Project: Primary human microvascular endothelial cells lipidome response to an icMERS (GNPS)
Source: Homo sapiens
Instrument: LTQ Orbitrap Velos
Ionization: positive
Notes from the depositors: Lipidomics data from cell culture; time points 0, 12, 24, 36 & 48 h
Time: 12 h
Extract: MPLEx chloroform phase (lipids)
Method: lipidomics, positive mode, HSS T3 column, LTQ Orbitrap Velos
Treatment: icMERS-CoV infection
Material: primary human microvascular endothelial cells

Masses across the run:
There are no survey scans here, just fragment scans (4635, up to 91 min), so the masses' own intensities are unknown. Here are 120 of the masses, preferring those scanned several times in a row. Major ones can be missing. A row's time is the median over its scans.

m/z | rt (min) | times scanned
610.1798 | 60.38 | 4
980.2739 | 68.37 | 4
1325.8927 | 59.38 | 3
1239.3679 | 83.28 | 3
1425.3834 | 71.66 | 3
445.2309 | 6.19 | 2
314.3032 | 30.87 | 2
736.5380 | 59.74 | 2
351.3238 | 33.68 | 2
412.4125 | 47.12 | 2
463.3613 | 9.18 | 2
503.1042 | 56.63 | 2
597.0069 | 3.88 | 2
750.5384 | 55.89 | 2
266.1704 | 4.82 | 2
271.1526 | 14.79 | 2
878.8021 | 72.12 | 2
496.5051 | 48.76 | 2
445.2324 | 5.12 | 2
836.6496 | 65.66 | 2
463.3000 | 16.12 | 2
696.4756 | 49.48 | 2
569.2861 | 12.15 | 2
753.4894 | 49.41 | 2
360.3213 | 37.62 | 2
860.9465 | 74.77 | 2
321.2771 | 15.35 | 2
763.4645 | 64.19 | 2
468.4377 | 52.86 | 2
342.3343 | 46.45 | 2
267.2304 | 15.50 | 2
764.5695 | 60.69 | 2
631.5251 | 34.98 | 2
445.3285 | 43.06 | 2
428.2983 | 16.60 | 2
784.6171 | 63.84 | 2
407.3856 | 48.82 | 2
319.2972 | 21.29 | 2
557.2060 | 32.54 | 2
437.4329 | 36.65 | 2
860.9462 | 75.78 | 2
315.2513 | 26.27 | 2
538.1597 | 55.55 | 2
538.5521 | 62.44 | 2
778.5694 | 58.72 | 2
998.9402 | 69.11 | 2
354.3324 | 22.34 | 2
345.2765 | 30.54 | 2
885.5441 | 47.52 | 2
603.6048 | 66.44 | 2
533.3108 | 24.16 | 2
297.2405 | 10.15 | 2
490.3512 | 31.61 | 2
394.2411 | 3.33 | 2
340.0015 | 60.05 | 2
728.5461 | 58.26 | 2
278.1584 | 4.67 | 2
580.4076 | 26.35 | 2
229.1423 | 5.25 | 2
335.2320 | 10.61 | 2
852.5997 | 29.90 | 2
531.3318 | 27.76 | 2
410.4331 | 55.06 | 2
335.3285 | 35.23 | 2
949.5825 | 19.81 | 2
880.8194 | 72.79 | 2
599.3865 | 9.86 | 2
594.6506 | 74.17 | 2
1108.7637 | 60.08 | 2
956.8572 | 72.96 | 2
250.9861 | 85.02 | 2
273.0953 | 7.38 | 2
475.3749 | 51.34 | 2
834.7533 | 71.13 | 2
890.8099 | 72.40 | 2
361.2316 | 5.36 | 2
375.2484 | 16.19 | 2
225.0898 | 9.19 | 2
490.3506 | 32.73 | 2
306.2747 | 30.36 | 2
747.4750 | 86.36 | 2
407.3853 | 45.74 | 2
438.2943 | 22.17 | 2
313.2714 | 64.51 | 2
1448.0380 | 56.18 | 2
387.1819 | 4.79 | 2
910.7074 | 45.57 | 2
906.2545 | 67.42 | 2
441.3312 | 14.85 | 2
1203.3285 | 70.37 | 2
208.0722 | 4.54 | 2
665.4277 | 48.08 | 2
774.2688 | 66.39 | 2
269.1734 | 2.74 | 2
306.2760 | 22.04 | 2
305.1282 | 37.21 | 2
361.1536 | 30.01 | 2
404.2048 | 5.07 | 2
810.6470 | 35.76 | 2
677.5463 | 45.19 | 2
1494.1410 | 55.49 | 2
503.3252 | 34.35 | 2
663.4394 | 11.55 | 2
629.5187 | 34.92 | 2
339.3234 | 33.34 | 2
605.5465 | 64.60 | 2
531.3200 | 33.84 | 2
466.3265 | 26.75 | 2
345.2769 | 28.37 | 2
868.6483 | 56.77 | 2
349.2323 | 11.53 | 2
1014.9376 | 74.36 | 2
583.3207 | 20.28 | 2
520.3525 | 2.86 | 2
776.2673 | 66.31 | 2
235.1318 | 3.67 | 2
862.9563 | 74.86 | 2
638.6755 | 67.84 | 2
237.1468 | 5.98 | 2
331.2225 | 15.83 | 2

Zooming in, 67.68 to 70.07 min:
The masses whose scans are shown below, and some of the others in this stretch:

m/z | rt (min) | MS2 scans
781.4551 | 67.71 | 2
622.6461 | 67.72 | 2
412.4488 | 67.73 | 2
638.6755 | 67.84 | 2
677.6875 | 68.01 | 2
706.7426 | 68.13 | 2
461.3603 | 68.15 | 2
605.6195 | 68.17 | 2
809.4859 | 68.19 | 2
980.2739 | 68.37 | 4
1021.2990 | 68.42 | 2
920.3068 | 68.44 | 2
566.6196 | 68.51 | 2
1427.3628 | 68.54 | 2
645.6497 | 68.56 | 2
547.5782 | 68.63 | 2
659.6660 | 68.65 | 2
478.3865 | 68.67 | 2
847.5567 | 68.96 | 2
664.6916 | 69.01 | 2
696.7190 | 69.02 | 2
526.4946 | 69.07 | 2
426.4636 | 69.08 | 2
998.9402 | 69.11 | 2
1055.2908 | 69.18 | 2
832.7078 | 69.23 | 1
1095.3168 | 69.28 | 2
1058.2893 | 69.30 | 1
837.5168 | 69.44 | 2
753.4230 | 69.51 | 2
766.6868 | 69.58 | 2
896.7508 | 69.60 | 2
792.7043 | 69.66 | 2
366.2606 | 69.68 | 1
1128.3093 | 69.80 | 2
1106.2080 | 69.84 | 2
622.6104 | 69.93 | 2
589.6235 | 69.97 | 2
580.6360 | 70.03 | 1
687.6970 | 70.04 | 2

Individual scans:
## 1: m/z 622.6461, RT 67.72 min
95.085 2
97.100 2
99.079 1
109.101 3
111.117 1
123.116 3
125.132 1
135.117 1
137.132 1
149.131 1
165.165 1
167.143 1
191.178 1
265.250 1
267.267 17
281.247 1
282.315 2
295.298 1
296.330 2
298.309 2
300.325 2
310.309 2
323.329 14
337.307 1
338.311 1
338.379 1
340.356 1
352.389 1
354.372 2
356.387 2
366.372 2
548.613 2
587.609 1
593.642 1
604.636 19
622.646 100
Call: C41H84NO2+; most likely C41H83NO2 as [M+H]+. No structure assigned.
Peaks:
- 622.646 C41H84NO2+ (precursor)
- 604.636 C41H82NO+ (H2O lost)
- 587.609 C41H79O+ (H2O + NH3 lost)
- 366.372 C24H48NO+
- 356.387 C23H50NO+
- 354.372 C23H48NO+
- 323.329 C22H43O+
- 310.309 C20H40NO+
- 300.325 C19H42NO+
- 298.309 C19H40NO+
- 296.330 C20H42N+
- 282.315 C19H40N+
- 267.267 C18H35O+
- 265.250 C18H33O+
- 191.178 C14H23+
- 167.143 C11H19O+
- 123.116 C9H15+
- 111.117 C8H15+
- 109.101 C8H13+
- 97.100 C7H13+
- 95.085 C7H11+

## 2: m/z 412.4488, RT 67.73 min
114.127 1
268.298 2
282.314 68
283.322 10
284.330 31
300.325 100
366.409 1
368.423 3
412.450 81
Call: C27H58NO+; most likely C27H58NO as [M]+. No structure assigned. Likely class: Organonitrogen compounds.
Peaks:
- 412.450 C27H58NO+ (precursor)
- 300.325 C19H42NO+
- 284.330 C19H42N+
- 282.314 C19H40N+

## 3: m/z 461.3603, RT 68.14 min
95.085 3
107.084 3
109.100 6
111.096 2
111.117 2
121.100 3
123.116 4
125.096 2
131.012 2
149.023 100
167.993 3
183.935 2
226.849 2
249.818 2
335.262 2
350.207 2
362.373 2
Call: Ion formula C29H49O4+; adduct and structure open. Likely class: Benzene and substituted derivatives.
Peaks:
- 149.023 C8H5O3+
- 123.116 C9H15+
- 109.100 C8H13+

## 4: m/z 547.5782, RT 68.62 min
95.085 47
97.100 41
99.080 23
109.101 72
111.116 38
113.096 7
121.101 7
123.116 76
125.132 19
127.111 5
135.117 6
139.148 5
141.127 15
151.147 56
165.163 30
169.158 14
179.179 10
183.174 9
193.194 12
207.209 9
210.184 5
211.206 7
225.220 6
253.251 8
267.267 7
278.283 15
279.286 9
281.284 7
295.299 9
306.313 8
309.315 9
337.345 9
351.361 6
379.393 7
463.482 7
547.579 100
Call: Ion formula probably C38H75O+.
Peaks:
- 547.579 C38H75O+ (precursor)
- 379.393 C26H51O+
- 351.361 C24H47O+
- 337.345 C23H45O+
- 309.315 C21H41O+
- 295.299 C20H39O+
- 281.284 C19H37O+
- 267.267 C18H35O+
- 253.251 C17H33O+
- 225.220 C15H29O+
- 211.206 C14H27O+
- 207.209 C15H27+
- 193.194 C14H25+
- 183.174 C12H23O+
- 179.179 C13H23+
- 169.158 C11H21O+
- 165.163 C12H21+
- 151.147 C11H19+
- 141.127 C9H17O+
- 139.148 C10H19+
- 135.117 C10H15+
- 127.111 C8H15O+
- 125.132 C9H17+
- 123.116 C9H15+
- 121.101 C9H13+
- 113.096 C7H13O+
- 111.116 C8H15+
- 109.101 C8H13+
- 99.080 C6H11O+
- 97.100 C7H13+
- 95.085 C7H11+

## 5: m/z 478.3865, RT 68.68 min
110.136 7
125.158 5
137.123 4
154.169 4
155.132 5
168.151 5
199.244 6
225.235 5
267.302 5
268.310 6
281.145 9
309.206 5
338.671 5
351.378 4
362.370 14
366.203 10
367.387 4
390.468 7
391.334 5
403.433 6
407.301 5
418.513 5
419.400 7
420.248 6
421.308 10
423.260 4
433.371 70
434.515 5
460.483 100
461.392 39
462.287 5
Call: Ion formula probably C29H52NO4+.

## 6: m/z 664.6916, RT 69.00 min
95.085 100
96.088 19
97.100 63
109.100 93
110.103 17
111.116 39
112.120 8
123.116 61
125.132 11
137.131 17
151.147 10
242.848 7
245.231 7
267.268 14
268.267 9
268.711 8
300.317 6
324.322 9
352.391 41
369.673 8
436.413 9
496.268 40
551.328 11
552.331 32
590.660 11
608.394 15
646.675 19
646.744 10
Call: Ion formula C44H90NO2+; adduct and structure open.
Peaks:
- 352.391 C24H50N+
- 151.147 C11H19+
- 137.131 C10H17+
- 125.132 C9H17+
- 123.116 C9H15+
- 111.116 C8H15+
- 109.100 C8H13+
- 97.100 C7H13+
- 95.085 C7H11+

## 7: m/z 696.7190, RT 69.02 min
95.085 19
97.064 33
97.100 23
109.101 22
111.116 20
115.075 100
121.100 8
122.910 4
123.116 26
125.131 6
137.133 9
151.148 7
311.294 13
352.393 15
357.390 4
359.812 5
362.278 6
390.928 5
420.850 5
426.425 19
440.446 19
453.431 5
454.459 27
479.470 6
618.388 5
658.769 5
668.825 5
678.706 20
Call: Formula C45H93NO3 ([M+H]+), rings plus double bonds: 0. No structure assigned.
Peaks:
- 454.459 C29H60NO2+
- 352.393 C24H50N+
- 311.294 C20H39O2+
- 151.148 C11H19+
- 137.133 C10H17+
- 125.131 C9H17+
- 123.116 C9H15+
- 121.100 C9H13+
- 115.075 C6H11O2+
- 111.116 C8H15+
- 109.101 C8H13+
- 97.100 C7H13+
- 97.064 C6H9O+
- 95.085 C7H11+

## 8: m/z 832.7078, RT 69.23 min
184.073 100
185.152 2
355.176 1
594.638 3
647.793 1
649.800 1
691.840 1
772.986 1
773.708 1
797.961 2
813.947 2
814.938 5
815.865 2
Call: Lipid: PC O-40:0 (C48H98NO7P, [M+H]+). Only the total of carbons and double bonds is known.
Peaks:
- 184.073 C5H15NO4P+

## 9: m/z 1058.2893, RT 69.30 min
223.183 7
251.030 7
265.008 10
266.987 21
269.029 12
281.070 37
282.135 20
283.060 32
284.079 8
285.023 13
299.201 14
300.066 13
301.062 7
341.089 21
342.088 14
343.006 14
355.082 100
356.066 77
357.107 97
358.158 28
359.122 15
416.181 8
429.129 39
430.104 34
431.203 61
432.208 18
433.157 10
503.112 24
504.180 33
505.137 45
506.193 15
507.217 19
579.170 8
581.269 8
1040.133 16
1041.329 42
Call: Likely siloxane background ion. This scan alone may not settle the call.

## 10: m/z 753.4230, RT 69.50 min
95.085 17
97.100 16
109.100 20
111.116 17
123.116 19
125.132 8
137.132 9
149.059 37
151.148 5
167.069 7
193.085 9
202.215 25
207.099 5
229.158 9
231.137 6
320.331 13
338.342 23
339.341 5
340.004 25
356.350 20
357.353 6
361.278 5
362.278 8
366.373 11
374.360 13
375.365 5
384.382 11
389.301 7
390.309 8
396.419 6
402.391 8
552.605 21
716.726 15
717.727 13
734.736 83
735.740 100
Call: Ion formula probably C36H65O16+.

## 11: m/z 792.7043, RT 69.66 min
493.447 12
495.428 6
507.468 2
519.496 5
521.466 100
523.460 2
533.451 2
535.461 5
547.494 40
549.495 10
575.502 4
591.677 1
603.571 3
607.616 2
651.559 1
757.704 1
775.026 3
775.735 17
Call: Ion formula C49H94NO6+; adduct and structure open.

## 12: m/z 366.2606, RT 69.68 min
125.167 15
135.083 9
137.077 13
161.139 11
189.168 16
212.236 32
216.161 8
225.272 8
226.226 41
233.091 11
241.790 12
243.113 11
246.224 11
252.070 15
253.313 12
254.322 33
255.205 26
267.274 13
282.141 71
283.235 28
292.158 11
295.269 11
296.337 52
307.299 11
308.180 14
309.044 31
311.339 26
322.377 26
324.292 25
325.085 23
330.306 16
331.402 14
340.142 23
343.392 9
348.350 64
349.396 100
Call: Ion formula probably C21H36NO4+. This scan alone may not settle the call.

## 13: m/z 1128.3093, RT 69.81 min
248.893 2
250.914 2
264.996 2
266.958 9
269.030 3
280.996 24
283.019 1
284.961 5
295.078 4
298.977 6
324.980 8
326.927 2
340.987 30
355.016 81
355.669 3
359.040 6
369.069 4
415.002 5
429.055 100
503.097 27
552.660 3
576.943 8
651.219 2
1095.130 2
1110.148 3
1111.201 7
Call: Likely siloxane background ion. This scan alone may not settle the call.

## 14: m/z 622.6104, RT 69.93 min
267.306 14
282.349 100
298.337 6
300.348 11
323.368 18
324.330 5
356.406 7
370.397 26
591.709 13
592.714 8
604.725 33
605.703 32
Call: Ion formula probably C40H80NO3+. This scan alone may not settle the call.

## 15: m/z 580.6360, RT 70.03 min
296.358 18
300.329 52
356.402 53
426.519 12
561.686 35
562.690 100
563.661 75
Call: Ion formula probably C39H82NO+. This scan alone may not settle the call.

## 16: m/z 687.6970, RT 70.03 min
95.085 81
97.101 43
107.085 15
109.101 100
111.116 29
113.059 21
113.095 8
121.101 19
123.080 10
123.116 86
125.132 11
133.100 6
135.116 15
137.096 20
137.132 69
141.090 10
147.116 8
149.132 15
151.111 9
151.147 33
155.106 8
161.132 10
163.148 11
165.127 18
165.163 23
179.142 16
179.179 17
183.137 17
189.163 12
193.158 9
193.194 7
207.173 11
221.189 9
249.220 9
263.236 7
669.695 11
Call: The ion is best explained as C47H91O2+.
Peaks:
- 263.236 C18H31O+
- 249.220 C17H29O+
- 221.189 C15H25O+
- 207.173 C14H23O+
- 193.194 C14H25+
- 193.158 C13H21O+
- 189.163 C14H21+
- 183.137 C11H19O2+
- 179.179 C13H23+
- 179.142 C12H19O+
- 165.163 C12H21+
- 165.127 C11H17O+
- 163.148 C12H19+
- 161.132 C12H17+
- 155.106 C9H15O2+
- 151.147 C11H19+
- 151.111 C10H15O+
- 149.132 C11H17+
- 147.116 C11H15+
- 141.090 C8H13O2+
- 137.132 C10H17+
- 137.096 C9H13O+
- 135.116 C10H15+
- 133.100 C10H13+
- 125.132 C9H17+
- 123.116 C9H15+
- 123.080 C8H11O+
- 121.101 C9H13+
- 113.095 C7H13O+
- 113.059 C6H9O2+
- 111.116 C8H15+
- 109.101 C8H13+
- 107.085 C8H11+
- 97.101 C7H13+
- 95.085 C7H11+

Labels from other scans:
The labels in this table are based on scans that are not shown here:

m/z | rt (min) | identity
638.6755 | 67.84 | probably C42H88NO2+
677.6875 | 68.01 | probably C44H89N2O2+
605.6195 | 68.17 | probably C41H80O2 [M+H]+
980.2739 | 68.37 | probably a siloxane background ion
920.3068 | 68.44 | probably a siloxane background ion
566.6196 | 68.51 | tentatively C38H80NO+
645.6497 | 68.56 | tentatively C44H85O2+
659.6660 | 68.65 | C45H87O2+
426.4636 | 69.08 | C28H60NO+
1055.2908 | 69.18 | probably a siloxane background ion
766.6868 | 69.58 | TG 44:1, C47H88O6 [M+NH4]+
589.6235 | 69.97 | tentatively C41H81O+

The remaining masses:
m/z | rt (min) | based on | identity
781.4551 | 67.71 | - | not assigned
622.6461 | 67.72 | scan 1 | probably C41H83NO2 [M+H]+
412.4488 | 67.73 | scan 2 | probably C27H58NO [M]+
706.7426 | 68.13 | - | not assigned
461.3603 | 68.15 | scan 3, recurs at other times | C29H49O4+ (perhaps background, or a peak's tail)
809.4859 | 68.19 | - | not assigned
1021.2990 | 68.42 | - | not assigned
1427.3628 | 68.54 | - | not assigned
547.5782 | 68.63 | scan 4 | tentatively C38H75O+
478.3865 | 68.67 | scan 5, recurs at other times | tentatively C29H52NO4+ (perhaps background, or a peak's tail)
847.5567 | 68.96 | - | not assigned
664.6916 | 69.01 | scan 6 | C44H90NO2+
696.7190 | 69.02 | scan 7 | probably C45H93NO3 [M+H]+
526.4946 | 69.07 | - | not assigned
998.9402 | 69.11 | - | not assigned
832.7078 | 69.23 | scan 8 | PC O-40:0, C48H98NO7P [M+H]+
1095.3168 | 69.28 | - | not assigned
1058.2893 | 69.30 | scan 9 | probably a siloxane background ion
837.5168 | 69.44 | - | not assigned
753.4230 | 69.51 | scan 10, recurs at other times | tentatively C36H65O16+ (perhaps background, or a peak's tail)
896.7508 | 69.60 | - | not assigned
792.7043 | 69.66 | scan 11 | probably C49H94NO6+
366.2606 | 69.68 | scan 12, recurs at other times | tentatively C21H36NO4+ (perhaps background, or a peak's tail)
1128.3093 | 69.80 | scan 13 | probably a siloxane background ion
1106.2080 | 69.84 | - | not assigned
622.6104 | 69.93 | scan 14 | tentatively C40H80NO3+
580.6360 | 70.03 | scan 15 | tentatively C39H82NO+
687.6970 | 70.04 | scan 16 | C47H91O2+